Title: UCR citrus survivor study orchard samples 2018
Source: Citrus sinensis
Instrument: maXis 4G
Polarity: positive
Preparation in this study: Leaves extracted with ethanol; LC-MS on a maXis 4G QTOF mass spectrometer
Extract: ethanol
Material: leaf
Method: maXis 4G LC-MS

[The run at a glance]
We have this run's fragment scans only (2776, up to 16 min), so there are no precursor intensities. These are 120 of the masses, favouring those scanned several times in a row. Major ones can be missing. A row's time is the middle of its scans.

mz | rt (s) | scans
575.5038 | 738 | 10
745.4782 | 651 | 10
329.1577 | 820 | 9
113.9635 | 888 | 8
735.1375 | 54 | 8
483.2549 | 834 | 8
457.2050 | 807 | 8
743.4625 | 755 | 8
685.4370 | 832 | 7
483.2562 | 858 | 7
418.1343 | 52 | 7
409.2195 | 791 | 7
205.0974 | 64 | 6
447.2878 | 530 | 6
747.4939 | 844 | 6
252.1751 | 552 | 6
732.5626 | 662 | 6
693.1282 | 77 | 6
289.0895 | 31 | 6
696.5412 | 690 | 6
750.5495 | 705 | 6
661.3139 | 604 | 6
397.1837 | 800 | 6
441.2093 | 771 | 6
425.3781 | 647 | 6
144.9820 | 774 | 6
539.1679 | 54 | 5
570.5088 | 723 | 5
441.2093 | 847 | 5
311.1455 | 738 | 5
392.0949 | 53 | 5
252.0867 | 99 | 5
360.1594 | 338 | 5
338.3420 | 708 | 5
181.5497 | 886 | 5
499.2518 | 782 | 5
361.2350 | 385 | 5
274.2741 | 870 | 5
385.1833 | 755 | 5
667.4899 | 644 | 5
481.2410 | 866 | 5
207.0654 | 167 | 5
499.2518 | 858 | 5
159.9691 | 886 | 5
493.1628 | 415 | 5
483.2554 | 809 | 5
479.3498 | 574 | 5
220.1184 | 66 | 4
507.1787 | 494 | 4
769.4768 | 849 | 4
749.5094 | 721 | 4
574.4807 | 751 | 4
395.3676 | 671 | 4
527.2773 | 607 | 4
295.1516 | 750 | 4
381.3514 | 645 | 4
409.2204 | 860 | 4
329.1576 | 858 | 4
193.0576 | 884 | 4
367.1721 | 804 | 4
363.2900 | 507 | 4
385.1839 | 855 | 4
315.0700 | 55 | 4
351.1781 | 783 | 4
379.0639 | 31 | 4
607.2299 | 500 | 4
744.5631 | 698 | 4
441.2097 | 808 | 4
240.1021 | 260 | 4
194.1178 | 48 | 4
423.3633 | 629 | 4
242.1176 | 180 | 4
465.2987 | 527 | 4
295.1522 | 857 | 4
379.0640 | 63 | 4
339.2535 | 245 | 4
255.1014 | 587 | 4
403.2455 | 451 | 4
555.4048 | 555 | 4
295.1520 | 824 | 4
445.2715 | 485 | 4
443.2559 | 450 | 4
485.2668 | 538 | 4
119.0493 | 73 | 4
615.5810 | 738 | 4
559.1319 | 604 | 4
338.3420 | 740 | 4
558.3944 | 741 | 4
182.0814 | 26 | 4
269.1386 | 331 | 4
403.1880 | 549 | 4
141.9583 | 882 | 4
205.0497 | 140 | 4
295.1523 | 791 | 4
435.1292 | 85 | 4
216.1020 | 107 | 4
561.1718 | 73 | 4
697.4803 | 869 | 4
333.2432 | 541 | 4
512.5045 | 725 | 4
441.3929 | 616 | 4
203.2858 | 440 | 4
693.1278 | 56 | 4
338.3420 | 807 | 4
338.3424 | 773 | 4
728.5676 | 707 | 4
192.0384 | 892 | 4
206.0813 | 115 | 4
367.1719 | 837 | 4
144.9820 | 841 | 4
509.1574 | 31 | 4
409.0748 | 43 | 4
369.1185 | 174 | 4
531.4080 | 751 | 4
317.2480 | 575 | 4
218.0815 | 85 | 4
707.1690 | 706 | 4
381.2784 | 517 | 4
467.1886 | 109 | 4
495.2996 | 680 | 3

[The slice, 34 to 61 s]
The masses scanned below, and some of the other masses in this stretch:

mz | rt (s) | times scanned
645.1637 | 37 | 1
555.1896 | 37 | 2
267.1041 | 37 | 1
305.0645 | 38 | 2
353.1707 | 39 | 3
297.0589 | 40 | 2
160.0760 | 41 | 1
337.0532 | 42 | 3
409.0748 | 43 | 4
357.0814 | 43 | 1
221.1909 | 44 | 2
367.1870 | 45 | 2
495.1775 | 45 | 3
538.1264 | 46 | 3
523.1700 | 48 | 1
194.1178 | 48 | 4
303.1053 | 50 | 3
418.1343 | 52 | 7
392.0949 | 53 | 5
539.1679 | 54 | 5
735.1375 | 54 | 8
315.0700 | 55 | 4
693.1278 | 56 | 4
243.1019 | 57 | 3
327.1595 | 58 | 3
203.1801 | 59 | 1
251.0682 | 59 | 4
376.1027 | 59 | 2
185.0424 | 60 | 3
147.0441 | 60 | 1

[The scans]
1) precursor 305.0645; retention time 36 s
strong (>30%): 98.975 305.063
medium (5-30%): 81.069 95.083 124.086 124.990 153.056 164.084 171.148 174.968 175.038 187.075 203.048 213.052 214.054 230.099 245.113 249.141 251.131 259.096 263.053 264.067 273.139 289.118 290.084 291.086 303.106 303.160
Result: Best ion formula, uncertain: C13H14NaO7+. A better scan would help confirm this. Much of the strong signal is not assigned to this ion.

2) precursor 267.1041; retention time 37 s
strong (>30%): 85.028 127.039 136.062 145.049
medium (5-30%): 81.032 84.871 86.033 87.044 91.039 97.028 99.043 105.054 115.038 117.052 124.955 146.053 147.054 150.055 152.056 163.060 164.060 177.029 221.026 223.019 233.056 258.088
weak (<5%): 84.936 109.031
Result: Fragments with one fitting formula: 127.039 C6H7O3+, 115.038 C5H7O3+, 105.054 C4H9O3+, 91.039 C3H7O3+, 87.044 C4H7O2+, 85.028 C4H5O2+.

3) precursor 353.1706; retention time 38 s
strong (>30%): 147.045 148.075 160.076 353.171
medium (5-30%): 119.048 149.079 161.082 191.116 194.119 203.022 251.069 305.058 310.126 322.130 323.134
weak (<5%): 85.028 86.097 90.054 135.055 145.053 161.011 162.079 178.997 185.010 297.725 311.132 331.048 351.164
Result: Best ion formula, uncertain: C17H25N2O6+. A better scan would help confirm this. Estimated probability 0.73.
Assigned peaks: m/z 353.171 precursor | m/z 160.076 C10H10NO+ (loss of C7H15NO5) | m/z 148.075 C9H10NO+

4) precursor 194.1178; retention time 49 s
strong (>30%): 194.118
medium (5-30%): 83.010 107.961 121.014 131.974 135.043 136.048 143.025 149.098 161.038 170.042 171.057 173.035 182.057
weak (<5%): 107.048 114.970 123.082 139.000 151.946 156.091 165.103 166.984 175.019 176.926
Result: Best ion formula, uncertain: C11H16NO2+. A better scan would help confirm this.

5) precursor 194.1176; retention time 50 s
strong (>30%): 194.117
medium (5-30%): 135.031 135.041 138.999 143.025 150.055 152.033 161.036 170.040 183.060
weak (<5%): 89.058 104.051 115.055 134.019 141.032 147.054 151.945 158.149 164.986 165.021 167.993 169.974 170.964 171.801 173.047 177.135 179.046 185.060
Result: Likely formula C11H15NO2 ([M+H]+, ion C11H16NO2+).

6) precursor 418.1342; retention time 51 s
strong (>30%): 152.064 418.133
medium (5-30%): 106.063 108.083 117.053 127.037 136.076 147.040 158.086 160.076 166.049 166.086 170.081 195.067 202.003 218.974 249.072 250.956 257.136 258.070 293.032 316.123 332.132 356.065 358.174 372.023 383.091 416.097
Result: Best ion formula, uncertain: C17H24NO11+. A better scan would help confirm this.

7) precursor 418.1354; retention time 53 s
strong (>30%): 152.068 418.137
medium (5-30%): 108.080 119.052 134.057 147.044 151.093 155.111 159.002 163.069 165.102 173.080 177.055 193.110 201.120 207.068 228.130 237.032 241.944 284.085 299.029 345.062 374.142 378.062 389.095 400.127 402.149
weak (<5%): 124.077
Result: Fragments with one fitting formula: 165.102 C9H13N2O+, 108.080 C7H10N+.

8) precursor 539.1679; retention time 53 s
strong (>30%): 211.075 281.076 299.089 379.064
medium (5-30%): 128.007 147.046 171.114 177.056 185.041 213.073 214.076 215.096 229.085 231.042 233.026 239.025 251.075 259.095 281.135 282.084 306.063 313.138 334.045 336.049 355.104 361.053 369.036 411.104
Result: Best ion formula, uncertain: C30H28NaO8+.

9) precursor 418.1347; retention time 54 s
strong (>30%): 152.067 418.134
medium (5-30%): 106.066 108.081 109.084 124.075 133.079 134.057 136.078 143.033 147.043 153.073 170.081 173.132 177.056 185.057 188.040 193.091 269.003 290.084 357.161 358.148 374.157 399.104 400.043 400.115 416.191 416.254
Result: [M+H]+ of C17H23NO11; a weak lead is Cc1ncc(COC2OC(COC(=O)CC(=O)O)C(O)C(O)C2O)c(CO)c1O or something close to it. Estimated probability 0.70. Likely class: Pyridines and derivatives.
Assigned peaks: m/z 418.134 precursor | m/z 188.040 C3H10NO8+ | m/z 177.056 C13H7N+• | m/z 173.132 C13H17+ | m/z 170.081 C8H12NO3+ | m/z 147.043 C9H7O2+ | m/z 143.033 C6H7O4+ | m/z 124.075 C7H10NO+ | m/z 108.081 C7H10N+ | m/z 106.066 C7H8N+

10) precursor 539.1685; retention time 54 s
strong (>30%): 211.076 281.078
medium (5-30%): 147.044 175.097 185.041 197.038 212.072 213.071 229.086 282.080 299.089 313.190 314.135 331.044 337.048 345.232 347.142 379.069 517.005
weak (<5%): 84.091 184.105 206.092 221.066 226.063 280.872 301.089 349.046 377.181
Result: Best ion formula, uncertain: C30H28NaO8+. Estimated probability 0.83.
Assigned peaks: m/z 347.142 C26H19O+ (loss of C4H9NaO7) | m/z 301.089 C11H18NaO8+ | m/z 299.089 C15H16NaO5+ | m/z 281.078 C15H14NaO4+ | m/z 229.086 C14H13O3+ | m/z 211.076 C14H11O2+ | m/z 185.041 C6H10NaO5+ | m/z 175.097 C8H15O4+ | m/z 147.044 C9H7O2+

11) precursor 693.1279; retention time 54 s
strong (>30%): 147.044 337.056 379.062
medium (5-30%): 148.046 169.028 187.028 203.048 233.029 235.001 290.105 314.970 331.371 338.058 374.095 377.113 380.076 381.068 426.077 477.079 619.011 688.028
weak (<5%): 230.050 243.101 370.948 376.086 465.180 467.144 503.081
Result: Best ion formula, uncertain: C28H30NaO19+. Estimated probability 0.60.
Assigned peaks: m/z 379.062 C15H16NaO10+ | m/z 337.056 C15H13O9+ | m/z 243.101 C15H15O3+ | m/z 233.029 C8H9O8+ | m/z 147.044 C9H7O2+

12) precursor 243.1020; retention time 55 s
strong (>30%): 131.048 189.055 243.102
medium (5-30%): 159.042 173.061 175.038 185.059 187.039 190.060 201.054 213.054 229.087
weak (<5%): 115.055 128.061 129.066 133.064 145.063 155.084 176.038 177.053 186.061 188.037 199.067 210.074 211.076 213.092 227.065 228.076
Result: Composition C15H15O3+; not identified further. A better scan would help confirm this. Estimated probability 0.95.
Assigned peaks: m/z 243.102 precursor | m/z 213.092 C14H13O2+ (loss of CH2O) | m/z 213.054 C13H9O3+ (loss of C2H6) | m/z 211.076 C14H11O2+ (loss of CH4O) | m/z 201.054 C12H9O3+ (loss of C3H6) | m/z 189.055 C11H9O3+ (loss of C4H6) | m/z 187.039 C11H7O3+ (loss of C4H8) | m/z 185.059 C12H9O2+ (loss of C3H6O) | m/z 175.038 C10H7O3+ (loss of C5H8) | m/z 133.064 C9H9O+ (loss of C6H6O2)
Ranked candidates for C15H16O4 [M+H-H2O]+: Auraptenol, C=C(C)C(O)Cc1c(OC)ccc2ccc(=O)oc12 12% | other 88%

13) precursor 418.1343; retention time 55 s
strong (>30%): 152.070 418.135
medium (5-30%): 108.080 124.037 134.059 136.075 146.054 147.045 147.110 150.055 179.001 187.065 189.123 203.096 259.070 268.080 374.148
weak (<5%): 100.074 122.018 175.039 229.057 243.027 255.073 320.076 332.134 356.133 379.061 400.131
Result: Best ion formula, uncertain: C17H24NO11+. A better scan would help confirm this. Estimated probability 0.73.
Assigned peaks: m/z 418.135 precursor | m/z 356.133 C16H22NO8+ (loss of CH2O3) | m/z 332.134 C14H22NO8+ (loss of C3H2O3) | m/z 320.076 C15H14NO7+ | m/z 255.073 C11H13NO6+• | m/z 229.057 C9H11NO6+• | m/z 175.039 C10H7O3+ | m/z 152.070 C8H10NO2+ | m/z 150.055 C8H8NO2+ | m/z 147.045 C9H7O2+ | m/z 136.075 C8H10NO+ | m/z 134.059 C8H8NO+
Ranked candidates for C17H23NO11 [M+H]+: Cc1ncc(COC2OC(COC(=O)CC(=O)O)C(O)C(O)C2O)c(CO)c1O 27% | other 73%

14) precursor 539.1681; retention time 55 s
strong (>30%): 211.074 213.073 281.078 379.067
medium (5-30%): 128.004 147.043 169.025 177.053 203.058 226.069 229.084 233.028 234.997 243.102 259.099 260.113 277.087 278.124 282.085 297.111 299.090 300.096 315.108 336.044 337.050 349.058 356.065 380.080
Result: Best ion formula, uncertain: C30H28NaO8+. A better scan would help confirm this. Estimated probability 0.82.
Assigned peaks: m/z 315.108 C14H19O8+ | m/z 300.096 C15H17NaO5+• | m/z 299.090 C17H15O5+ | m/z 297.111 C18H17O4+ | m/z 282.085 C15H15NaO4+• | m/z 281.078 C15H14NaO4+ | m/z 277.087 C18H13O3+ | m/z 243.102 C15H15O3+ | m/z 233.028 C8H9O8+ | m/z 229.084 C12H14NaO3+ | m/z 213.073 C8H14NaO5+ | m/z 211.074 C14H11O2+ | m/z 169.025 C9H6NaO2+ | m/z 147.043 C9H7O2+

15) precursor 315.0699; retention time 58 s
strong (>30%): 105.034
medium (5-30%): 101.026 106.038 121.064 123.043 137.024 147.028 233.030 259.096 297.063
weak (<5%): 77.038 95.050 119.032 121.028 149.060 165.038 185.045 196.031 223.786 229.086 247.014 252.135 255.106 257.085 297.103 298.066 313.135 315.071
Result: Tentatively 2-benzoyloxy-3,4,5-trihydroxyhexanedioic acid, O=C(OC(C(=O)O)C(O)C(O)C(O)C(=O)O)c1ccccc1 (C13H14O9, [M+H]+). Estimated probability 0.60.
Assigned peaks: m/z 315.071 precursor | m/z 233.030 C8H9O8+ (loss of C5H6O) | m/z 149.060 C9H9O2+ (loss of C4H6O7) | m/z 147.028 C5H7O5+ (loss of C8H8O4) | m/z 137.024 C7H5O3+ (loss of C6H10O6) | m/z 123.043 C7H7O2+ (loss of C6H8O7) | m/z 121.064 C8H9O+ (loss of C5H6O8) | m/z 105.034 C7H5O+ | m/z 95.050 C6H7O+
Ranked candidates for C13H14O9 [M+H]+: 2-benzoyloxy-3,4,5-trihydroxyhexanedioic acid, O=C(OC(C(=O)O)C(O)C(O)C(O)C(=O)O)c1ccccc1 60% | other 40%

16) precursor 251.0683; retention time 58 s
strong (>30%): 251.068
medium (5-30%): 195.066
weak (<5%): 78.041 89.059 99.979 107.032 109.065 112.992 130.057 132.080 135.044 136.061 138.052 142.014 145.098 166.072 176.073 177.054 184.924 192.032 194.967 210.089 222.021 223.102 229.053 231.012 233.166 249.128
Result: Best ion formula, uncertain: C14H12NaO3+. Possibly formed in the source.

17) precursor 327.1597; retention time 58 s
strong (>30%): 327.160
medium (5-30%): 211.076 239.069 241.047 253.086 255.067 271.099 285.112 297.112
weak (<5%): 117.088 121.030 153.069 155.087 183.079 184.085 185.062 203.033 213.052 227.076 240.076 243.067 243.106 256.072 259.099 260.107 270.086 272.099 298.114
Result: Likely formula C20H22O4 ([M+H]+, ion C20H23O4+). A better scan would help confirm this. Estimated probability 0.92.
Assigned peaks: m/z 327.160 precursor | m/z 297.112 C18H17O4+ (loss of C2H6) | m/z 285.112 C17H17O4+ (loss of C3H6) | m/z 256.072 C15H12O4+• | m/z 253.086 C16H13O3+ (loss of C4H10O) | m/z 239.069 C15H11O3+ (loss of C5H12O) | m/z 211.076 C14H11O2+ (loss of C6H12O2) | m/z 203.033 C11H7O4+ (loss of C9H16) | m/z 153.069 C12H9+ (loss of C8H14O4)
Ranked candidates for C20H22O4 [M+H]+: C=CC(C)(C)c1c(OC)c2c(c3ccc(=O)oc13)OC(C)(C)C=C2 10% | Dentatin, C=CC(C)(C)c1c2c(c(OC)c3ccc(=O)oc13)C=CC(C)(C)O2 6% | other 84%

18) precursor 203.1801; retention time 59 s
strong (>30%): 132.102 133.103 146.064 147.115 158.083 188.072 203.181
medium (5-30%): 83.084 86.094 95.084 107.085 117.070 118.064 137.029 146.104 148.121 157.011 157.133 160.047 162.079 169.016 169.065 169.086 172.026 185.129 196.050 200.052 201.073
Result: Fragments with one fitting formula: 117.070 C9H9+, 107.085 C8H11+.

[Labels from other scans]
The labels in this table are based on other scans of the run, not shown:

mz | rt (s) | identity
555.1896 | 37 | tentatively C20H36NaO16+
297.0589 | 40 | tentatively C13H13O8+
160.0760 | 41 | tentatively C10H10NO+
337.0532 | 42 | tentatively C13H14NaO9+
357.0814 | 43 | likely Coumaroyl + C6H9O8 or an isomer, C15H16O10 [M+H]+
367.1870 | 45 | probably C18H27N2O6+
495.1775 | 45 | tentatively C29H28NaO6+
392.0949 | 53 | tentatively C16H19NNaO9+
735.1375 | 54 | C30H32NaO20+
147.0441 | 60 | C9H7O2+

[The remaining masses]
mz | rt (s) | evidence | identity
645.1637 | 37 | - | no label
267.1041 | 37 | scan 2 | no label
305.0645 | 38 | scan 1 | tentatively C13H14NaO7+ (the spectrum may be mixed)
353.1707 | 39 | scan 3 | tentatively C17H25N2O6+
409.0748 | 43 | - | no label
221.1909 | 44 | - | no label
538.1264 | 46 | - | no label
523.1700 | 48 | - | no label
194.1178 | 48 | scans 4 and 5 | probably C11H15NO2 [M+H]+
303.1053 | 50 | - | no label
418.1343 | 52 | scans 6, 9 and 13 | tentatively Cc1ncc(COC2OC(COC(=O)CC(=O)O)C(O)C(O)C2O)c(CO)c1O or an isomer, C17H23NO11 [M+H]+
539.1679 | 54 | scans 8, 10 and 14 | tentatively C30H28NaO8+
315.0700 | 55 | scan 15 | tentatively 2-benzoyloxy-3,4,5-trihydroxyhexanedioic acid, C13H14O9 [M+H]+
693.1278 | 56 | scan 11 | tentatively C28H30NaO19+
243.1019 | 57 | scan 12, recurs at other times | probably C15H15O3+ (perhaps background, or a peak's tail)
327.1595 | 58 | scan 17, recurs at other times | probably C20H22O4 [M+H]+ (perhaps background, or a peak's tail)
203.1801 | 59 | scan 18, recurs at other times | no label (perhaps background, or a peak's tail)
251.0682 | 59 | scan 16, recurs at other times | tentatively C14H12NaO3+ (perhaps background, or a peak's tail)
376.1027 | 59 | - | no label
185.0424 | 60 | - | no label